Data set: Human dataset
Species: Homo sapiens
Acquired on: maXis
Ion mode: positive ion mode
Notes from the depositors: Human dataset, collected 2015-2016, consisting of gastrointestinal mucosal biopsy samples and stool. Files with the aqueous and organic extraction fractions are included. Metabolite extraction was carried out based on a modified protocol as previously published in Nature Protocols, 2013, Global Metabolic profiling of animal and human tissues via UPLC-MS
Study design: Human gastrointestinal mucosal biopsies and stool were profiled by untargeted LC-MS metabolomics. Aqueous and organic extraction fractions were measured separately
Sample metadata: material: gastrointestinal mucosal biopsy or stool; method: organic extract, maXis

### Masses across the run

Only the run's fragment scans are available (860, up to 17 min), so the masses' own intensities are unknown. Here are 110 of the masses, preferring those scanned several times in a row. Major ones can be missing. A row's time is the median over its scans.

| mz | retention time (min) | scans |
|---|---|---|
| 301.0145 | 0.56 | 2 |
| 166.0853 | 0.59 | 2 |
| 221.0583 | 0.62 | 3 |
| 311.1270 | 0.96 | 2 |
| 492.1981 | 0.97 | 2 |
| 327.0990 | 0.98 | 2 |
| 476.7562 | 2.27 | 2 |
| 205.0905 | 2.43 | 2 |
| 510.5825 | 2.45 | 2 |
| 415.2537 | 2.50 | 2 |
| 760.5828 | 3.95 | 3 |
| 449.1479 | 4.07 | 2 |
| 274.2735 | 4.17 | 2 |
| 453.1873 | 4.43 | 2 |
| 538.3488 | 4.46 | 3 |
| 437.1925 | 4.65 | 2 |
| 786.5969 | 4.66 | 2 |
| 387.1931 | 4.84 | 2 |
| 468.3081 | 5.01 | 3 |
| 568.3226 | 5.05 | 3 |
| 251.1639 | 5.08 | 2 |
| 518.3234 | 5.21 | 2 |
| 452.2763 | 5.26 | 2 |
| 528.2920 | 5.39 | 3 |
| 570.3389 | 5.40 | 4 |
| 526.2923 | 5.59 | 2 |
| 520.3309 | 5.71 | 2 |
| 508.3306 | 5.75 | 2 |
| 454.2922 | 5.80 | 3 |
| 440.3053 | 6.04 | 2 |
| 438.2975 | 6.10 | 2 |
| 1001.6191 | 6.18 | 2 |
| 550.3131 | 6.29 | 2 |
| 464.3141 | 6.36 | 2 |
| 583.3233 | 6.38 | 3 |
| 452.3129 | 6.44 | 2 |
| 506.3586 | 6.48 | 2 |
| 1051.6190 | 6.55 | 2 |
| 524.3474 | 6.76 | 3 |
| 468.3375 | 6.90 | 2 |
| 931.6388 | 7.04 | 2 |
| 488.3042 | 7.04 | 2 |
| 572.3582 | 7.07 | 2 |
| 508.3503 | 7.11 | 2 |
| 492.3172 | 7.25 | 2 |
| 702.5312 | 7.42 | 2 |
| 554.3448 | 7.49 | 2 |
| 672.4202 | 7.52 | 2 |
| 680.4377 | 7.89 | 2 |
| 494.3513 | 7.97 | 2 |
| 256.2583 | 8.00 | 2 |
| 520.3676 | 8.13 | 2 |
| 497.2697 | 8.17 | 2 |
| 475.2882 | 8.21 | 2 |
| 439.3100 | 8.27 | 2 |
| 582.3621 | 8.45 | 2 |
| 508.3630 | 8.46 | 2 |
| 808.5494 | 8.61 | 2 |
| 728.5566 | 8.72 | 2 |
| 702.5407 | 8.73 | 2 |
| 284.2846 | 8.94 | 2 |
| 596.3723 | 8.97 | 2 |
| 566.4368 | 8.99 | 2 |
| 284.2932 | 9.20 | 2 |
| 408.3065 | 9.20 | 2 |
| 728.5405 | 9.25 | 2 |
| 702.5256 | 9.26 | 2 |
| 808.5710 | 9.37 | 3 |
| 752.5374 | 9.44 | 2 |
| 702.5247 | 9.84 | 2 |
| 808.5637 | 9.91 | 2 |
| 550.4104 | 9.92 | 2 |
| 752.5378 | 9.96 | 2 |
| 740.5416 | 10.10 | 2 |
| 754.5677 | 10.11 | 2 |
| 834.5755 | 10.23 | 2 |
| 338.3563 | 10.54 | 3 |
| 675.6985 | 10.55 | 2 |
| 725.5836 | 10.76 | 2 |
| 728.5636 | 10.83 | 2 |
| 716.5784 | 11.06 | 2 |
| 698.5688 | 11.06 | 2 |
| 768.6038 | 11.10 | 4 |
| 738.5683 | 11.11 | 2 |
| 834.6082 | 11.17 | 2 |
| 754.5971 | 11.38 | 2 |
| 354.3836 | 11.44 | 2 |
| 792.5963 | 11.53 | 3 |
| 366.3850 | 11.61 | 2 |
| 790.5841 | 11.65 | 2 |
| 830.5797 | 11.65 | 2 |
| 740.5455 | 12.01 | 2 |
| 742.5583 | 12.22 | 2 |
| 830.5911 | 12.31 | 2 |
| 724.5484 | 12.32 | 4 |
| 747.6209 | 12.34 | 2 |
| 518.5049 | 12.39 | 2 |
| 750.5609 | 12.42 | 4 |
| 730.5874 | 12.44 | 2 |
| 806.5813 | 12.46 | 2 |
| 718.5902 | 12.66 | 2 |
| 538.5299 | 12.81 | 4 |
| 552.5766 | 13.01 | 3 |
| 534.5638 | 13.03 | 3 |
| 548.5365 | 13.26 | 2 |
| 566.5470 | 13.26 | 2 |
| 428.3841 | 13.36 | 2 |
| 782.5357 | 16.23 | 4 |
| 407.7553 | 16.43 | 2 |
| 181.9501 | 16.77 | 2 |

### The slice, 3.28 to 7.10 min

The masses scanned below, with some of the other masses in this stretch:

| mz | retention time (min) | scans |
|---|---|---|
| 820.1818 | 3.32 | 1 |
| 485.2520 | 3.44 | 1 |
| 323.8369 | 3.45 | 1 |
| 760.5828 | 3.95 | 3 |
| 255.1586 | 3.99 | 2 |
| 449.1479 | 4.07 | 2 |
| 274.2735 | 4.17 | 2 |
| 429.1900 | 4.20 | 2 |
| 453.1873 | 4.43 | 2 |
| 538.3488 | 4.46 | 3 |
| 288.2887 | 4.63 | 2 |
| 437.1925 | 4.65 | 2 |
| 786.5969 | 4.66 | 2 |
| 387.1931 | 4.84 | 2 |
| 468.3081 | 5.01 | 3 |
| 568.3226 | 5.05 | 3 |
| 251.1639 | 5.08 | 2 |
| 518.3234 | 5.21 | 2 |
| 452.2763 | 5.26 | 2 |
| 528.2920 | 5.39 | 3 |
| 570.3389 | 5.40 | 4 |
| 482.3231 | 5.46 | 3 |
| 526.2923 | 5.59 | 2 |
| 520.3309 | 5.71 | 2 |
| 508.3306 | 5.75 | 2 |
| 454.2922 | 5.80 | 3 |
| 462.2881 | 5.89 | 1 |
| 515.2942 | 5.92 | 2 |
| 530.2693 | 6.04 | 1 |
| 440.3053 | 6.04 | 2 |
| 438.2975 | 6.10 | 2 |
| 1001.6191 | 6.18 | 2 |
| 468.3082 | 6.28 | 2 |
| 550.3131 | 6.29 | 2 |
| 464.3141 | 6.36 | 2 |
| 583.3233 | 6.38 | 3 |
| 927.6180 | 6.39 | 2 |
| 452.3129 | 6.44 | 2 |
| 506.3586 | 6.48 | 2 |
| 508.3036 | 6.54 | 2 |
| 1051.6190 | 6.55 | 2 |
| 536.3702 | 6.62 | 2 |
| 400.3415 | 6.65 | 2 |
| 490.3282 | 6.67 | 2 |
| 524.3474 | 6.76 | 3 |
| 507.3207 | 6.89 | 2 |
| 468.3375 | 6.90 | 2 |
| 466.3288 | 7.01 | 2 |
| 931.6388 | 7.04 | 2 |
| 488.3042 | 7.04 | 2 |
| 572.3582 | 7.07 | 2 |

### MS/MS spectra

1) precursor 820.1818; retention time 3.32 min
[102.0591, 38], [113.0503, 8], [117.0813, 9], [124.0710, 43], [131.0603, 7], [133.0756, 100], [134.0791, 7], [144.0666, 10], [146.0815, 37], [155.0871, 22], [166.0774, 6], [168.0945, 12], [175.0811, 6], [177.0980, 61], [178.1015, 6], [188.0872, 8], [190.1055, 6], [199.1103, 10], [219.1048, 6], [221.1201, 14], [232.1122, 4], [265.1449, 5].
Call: By mass alone: 146.0815 C6H12NO3+, 133.0756 C8H9N2+.

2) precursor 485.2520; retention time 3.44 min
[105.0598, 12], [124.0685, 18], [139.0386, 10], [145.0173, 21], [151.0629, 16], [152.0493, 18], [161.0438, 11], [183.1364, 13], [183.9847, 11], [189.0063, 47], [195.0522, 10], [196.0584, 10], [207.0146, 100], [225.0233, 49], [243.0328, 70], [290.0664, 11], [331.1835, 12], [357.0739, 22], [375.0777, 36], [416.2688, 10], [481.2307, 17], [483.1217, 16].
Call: By mass alone: 139.0386 C7H7O3+.

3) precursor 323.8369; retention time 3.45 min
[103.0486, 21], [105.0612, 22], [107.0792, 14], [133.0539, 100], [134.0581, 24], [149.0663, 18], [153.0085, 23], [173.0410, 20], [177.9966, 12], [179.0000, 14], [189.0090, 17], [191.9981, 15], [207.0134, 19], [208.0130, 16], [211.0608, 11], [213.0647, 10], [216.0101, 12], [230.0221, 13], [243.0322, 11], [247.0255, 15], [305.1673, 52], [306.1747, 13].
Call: Best ion formula, uncertain: C10H2BrCl2KN+. Some main peaks are unassigned, so the spectrum may be mixed.

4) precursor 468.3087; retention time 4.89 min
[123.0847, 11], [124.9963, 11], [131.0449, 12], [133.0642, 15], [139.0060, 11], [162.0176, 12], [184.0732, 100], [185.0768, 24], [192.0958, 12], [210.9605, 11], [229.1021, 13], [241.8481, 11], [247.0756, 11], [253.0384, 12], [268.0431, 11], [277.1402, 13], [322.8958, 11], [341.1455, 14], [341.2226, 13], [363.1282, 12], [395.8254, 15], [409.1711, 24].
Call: Best ion formula, uncertain: C22H47NO7P+.

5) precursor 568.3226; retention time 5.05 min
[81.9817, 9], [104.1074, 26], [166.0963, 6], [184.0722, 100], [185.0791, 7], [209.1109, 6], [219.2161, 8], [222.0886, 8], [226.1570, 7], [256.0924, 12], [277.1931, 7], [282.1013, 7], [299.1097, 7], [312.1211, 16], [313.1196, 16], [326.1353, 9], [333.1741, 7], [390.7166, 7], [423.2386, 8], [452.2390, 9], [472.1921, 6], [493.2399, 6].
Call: By mass alone: 166.0963 C8H12N3O+, 104.1074 C5H14NO+. Possible markers: 104.1074 (choline).

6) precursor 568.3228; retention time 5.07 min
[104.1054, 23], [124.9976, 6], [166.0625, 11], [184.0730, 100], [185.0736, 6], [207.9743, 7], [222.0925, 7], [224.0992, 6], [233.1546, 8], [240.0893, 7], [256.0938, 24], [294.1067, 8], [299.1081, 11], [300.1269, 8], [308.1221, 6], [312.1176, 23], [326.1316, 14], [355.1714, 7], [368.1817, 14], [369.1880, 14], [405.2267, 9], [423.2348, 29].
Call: Tentatively the lipid PC 18:1;O2 (C26H50NO10P, [M+H]+). Confidence 0.55.
Peak formulas, by exact mass:
- 423.2348 C23H35O7+
- 405.2267 C23H33O6+
- 368.1817 C15H31NO7P+
- 312.1176 C11H23NO7P+
- 256.0938 C8H19NO6P+
- 166.0625 C5H13NO3P+

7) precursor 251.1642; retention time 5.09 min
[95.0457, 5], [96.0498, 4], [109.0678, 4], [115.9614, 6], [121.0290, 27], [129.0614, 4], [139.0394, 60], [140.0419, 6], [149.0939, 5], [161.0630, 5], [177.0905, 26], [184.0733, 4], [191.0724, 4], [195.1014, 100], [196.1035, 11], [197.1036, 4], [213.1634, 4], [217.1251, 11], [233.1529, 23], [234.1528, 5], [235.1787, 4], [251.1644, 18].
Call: C15H23O3+; most likely C15H22O3 as [M+H]+. No structure assigned. This scan alone may not settle the call. Confidence 0.76.
Peak formulas, by exact mass:
- 251.1644 C15H23O3+ precursor
- 233.1529 C15H21O2+ (loss of H2O)
- 195.1014 C11H15O3+ (loss of C4H8)
- 177.0905 C11H13O2+ (loss of C4H10O)
- 139.0394 C7H7O3+

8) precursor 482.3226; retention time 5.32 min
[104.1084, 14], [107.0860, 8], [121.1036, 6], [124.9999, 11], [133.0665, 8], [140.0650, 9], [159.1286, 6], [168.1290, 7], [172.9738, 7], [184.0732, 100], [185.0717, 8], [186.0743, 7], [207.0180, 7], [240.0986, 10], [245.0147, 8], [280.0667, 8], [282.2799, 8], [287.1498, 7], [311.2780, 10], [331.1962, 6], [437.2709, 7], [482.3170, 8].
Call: By mass alone: 107.0860 C8H11+.

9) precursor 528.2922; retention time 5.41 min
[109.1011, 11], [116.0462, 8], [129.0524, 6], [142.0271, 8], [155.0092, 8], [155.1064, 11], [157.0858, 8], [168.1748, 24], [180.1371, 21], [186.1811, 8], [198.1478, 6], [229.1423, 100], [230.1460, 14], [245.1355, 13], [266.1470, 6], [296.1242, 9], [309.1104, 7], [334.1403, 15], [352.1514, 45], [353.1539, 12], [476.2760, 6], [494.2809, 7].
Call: Best ion formula, uncertain: C23H47NO10P+. Confidence 0.65.
Peak formulas, by exact mass:
- 352.1514 C14H27NO7P+
- 296.1242 C11H23NO6P+
- 229.1423 C12H21O4+
- 198.1478 C11H20NO2+
- 180.1371 C11H18NO+
- 168.1748 C11H22N+
- 157.0858 C8H13O3+
- 155.1064 C9H15O2+
- 155.0092 C3H8O5P+
- 109.1011 C8H13+

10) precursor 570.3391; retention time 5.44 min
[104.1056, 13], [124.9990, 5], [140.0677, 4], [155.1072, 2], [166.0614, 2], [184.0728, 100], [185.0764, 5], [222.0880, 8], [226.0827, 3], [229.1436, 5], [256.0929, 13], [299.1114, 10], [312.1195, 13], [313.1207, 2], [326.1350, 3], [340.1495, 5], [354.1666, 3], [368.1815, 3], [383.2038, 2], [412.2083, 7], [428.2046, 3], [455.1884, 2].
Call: By mass alone: 104.1056 C5H14NO+. Tentative formulas, best first: C31H49NNaO7+ 0.13.

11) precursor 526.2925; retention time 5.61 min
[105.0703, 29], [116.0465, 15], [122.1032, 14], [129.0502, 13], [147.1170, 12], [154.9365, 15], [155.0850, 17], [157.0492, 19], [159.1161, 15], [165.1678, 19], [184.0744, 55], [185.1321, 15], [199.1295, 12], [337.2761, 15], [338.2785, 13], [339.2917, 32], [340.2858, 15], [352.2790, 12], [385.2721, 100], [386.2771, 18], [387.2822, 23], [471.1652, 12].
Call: Best ion formula, uncertain: C27H45NO7P+. Confidence 0.57.
Peak formulas, by exact mass:
- 385.2721 C25H37O3+
- 339.2917 C24H37N+•
- 337.2761 C24H35N+•
- 185.1321 C14H17+
- 159.1161 C12H15+
- 157.0492 C7H9O4+
- 155.0850 C12H11+
- 154.9365 CO7P+
- 147.1170 C11H15+
- 105.0703 C8H9+

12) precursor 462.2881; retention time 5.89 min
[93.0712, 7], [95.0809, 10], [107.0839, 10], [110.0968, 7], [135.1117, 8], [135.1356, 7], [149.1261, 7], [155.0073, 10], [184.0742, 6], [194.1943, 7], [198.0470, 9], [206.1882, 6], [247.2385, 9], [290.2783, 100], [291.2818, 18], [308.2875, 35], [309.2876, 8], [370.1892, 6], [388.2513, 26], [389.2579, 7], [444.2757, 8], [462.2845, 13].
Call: By mass alone: 135.1117 C5H15N2O2+, 110.0968 C7H12N+.

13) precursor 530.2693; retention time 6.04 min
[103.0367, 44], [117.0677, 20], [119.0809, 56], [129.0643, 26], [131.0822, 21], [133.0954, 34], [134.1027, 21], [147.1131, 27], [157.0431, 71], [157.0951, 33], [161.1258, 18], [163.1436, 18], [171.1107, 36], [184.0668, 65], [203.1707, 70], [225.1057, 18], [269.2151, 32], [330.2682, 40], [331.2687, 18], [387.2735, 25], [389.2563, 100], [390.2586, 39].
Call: By mass alone: 119.0809 C4H11N2O2+.

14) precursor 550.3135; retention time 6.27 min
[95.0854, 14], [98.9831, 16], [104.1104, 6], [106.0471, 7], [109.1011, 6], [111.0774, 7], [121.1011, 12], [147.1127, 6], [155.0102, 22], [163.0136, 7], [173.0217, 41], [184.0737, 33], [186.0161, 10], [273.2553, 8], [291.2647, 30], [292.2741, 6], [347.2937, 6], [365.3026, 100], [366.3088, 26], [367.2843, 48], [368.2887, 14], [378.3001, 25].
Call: Likely the lipid LPS 20:2 (C26H48NO9P, [M+H]+). Confidence 0.78.
Peak formulas, by exact mass:
- 378.3001 C23H40NO3+
- 367.2843 C22H39O4+
- 365.3026 C23H41O3+
- 347.2937 C23H39O2+
- 273.2553 C20H33+
- 186.0161 C3H9NO6P+
- 155.0102 C3H8O5P+
- 121.1011 C9H13+
- 109.1011 C8H13+
- 98.9831 H4O4P+
- 95.0854 C7H11+

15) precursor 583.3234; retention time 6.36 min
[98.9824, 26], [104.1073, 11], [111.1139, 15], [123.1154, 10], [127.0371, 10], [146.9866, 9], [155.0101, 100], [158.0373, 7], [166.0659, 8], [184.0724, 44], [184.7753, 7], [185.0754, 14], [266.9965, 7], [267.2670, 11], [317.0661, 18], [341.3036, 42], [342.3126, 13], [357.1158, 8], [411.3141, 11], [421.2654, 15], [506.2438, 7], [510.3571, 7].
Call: By mass alone: 104.1073 C5H14NO+.

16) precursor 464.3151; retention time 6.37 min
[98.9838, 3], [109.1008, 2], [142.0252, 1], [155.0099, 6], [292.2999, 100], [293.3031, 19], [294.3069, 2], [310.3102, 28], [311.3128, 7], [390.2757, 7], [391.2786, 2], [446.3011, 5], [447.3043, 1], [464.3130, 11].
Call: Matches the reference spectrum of LPE O-18:2: C23H46NO6P, ion [M+H]+.
Peak formulas, by exact mass:
- 464.3130 C23H47NO6P+ precursor
- 446.3011 C23H45NO5P+ (loss of H2O)
- 390.2757 C20H41NO4P+ (loss of C3H6O2)
- 310.3102 C20H40NO+
- 292.2999 C20H38N+
- 155.0099 C3H8O5P+

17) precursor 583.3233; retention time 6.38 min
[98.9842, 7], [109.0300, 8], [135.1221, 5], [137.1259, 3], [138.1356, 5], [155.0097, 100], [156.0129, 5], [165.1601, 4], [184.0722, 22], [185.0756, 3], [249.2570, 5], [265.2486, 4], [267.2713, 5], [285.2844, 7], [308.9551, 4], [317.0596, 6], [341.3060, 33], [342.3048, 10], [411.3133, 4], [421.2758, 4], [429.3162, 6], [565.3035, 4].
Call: Likely the lipid LPI 18:0 (C27H53O12P, [M+H-H2O]+). This scan alone may not settle the call. Confidence 0.74.
Peak formulas, by exact mass:
- 421.2758 C21H41O8+
- 249.2570 C18H33+
- 155.0097 C3H8O5P+
- 98.9842 H4O4P+

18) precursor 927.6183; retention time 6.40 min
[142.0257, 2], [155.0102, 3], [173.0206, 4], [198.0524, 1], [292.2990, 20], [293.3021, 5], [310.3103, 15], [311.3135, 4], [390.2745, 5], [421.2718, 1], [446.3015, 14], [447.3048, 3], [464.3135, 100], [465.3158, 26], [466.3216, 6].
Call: Appears at about the same time as scan 16, and the two masses fit one molecule, C23H46NO6P, as [M+H]+ there and [2M+H]+ here. That would make the ion C46H93N2O12P2+.
Peak formulas, by exact mass:
- 390.2745 C20H41NO4P+
- 310.3103 C20H40NO+
- 292.2990 C20H38N+

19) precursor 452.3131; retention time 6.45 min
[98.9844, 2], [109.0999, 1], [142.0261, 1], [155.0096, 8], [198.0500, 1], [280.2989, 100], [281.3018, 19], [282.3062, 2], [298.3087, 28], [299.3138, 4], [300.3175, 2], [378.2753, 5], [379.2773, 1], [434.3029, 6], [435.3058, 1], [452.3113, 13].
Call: Tentatively the lipid LPE O-17:1 (C22H46NO6P, [M+H]+). Confidence 0.63.
Peak formulas, by exact mass:
- 452.3113 C22H47NO6P+ precursor
- 434.3029 C22H45NO5P+ (loss of H2O)
- 378.2753 C19H41NO4P+ (loss of C3H6O2)
- 298.3087 C19H40NO+
- 280.2989 C19H38N+
- 155.0096 C3H8O5P+

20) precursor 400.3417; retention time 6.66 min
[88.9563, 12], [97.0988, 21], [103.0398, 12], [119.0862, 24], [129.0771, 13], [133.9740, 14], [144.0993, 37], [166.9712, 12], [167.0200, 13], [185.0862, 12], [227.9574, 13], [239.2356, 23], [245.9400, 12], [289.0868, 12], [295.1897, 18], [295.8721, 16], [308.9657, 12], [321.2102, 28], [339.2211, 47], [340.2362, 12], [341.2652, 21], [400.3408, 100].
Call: Best ion formula, uncertain: C23H46NO4+. Some main peaks are unassigned, so the spectrum may be mixed.

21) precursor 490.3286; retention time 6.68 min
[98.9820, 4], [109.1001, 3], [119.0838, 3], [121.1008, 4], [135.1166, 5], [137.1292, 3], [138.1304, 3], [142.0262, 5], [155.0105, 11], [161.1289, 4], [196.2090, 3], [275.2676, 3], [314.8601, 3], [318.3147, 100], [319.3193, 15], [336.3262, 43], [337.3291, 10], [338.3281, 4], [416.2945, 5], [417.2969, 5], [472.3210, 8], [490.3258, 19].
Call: C25H49NO6P+; most likely C25H48NO6P as [M+H]+. No structure assigned. Confidence 0.83.
Peak formulas, by exact mass:
- 490.3258 C25H49NO6P+ precursor
- 336.3262 C22H42NO+
- 318.3147 C22H40N+
- 155.0105 C3H8O5P+
- 142.0262 C2H9NO4P+
- 135.1166 C10H15+
Structure candidates for C25H48NO6P [M+H]+, most likely first:
- CCC=CCC=CCC=CCCCCCCCCCCNCCOP(=O)(O)OCC(O)CO (in silico): 6%
- CCCCCCCCC=CCCCCCCCCC#COCC(O)COP(=O)(O)OCCN: 4%
- other: 90%

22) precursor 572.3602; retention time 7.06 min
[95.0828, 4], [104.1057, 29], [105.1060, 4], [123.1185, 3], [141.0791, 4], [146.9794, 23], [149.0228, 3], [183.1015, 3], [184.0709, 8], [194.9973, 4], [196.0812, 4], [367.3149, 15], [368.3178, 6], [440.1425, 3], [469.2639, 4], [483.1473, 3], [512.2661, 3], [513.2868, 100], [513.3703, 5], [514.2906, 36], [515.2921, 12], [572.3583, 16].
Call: Precursor loses C3H9N to 513.2868. By mass alone: 104.1057 C5H14NO+. Possible markers: 104.1057 (choline).

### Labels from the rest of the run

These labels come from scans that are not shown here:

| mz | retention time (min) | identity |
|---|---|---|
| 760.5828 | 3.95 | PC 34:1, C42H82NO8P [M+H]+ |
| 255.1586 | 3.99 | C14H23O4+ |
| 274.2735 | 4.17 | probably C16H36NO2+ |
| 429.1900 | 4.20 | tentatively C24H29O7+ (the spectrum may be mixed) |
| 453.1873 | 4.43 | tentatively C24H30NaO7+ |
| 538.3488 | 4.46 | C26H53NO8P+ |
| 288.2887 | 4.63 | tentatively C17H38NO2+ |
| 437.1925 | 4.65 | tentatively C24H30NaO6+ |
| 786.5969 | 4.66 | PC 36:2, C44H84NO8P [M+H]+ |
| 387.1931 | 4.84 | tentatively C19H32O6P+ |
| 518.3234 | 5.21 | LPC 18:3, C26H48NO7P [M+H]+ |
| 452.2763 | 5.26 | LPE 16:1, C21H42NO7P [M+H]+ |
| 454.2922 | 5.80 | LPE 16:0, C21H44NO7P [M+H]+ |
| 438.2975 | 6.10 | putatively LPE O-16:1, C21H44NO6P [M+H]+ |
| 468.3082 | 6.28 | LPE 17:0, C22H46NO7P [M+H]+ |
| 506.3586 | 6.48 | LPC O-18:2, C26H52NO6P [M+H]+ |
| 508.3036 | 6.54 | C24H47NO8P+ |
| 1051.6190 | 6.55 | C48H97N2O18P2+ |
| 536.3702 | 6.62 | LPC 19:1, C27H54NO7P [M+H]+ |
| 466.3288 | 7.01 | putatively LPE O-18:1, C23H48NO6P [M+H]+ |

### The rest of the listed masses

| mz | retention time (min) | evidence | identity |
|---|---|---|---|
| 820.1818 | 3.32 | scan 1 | not assigned |
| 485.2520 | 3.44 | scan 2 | not assigned |
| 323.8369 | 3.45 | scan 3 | tentatively C10H2BrCl2KN+ (the spectrum may be mixed) |
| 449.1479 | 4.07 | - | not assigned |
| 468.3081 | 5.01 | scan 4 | tentatively C22H47NO7P+ |
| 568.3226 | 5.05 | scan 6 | tentatively PC 18:1;O2, C26H50NO10P [M+H]+ |
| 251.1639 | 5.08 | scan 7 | probably C15H22O3 [M+H]+ |
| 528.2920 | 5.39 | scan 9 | tentatively C23H47NO10P+ |
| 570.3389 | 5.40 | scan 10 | not assigned |
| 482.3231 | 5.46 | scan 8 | not assigned |
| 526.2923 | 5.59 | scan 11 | tentatively C27H45NO7P+ |
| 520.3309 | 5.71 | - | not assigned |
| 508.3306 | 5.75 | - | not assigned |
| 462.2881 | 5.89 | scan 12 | not assigned |
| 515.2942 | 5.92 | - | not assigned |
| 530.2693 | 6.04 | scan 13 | not assigned |
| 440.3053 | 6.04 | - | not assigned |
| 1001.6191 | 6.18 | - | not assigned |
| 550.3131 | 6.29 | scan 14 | likely LPS 20:2, C26H48NO9P [M+H]+ |
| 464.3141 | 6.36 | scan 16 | putatively LPE O-18:2, C23H46NO6P [M+H]+ |
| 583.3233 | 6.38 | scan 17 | likely LPI 18:0, C27H53O12P [M+H-H2O]+ |
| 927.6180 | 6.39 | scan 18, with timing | probably [2M+H]+ of the molecule that gives 464.3141 (putatively LPE O-18:2) |
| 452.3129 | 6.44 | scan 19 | tentatively LPE O-17:1, C22H46NO6P [M+H]+ |
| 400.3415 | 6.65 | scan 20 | tentatively C23H46NO4+ (the spectrum may be mixed) |
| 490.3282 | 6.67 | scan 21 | probably C25H48NO6P [M+H]+ |
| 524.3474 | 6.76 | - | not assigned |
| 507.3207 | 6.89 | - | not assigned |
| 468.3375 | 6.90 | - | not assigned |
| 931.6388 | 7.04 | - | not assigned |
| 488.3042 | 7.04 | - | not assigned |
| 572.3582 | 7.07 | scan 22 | not assigned |

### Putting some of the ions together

- At 6.36 min, 2 masses probably come from one molecule, putatively LPE O-18:2 (C23H46NO6P): 464.3141 [M+H]+ and 927.6180 [2M+H]+.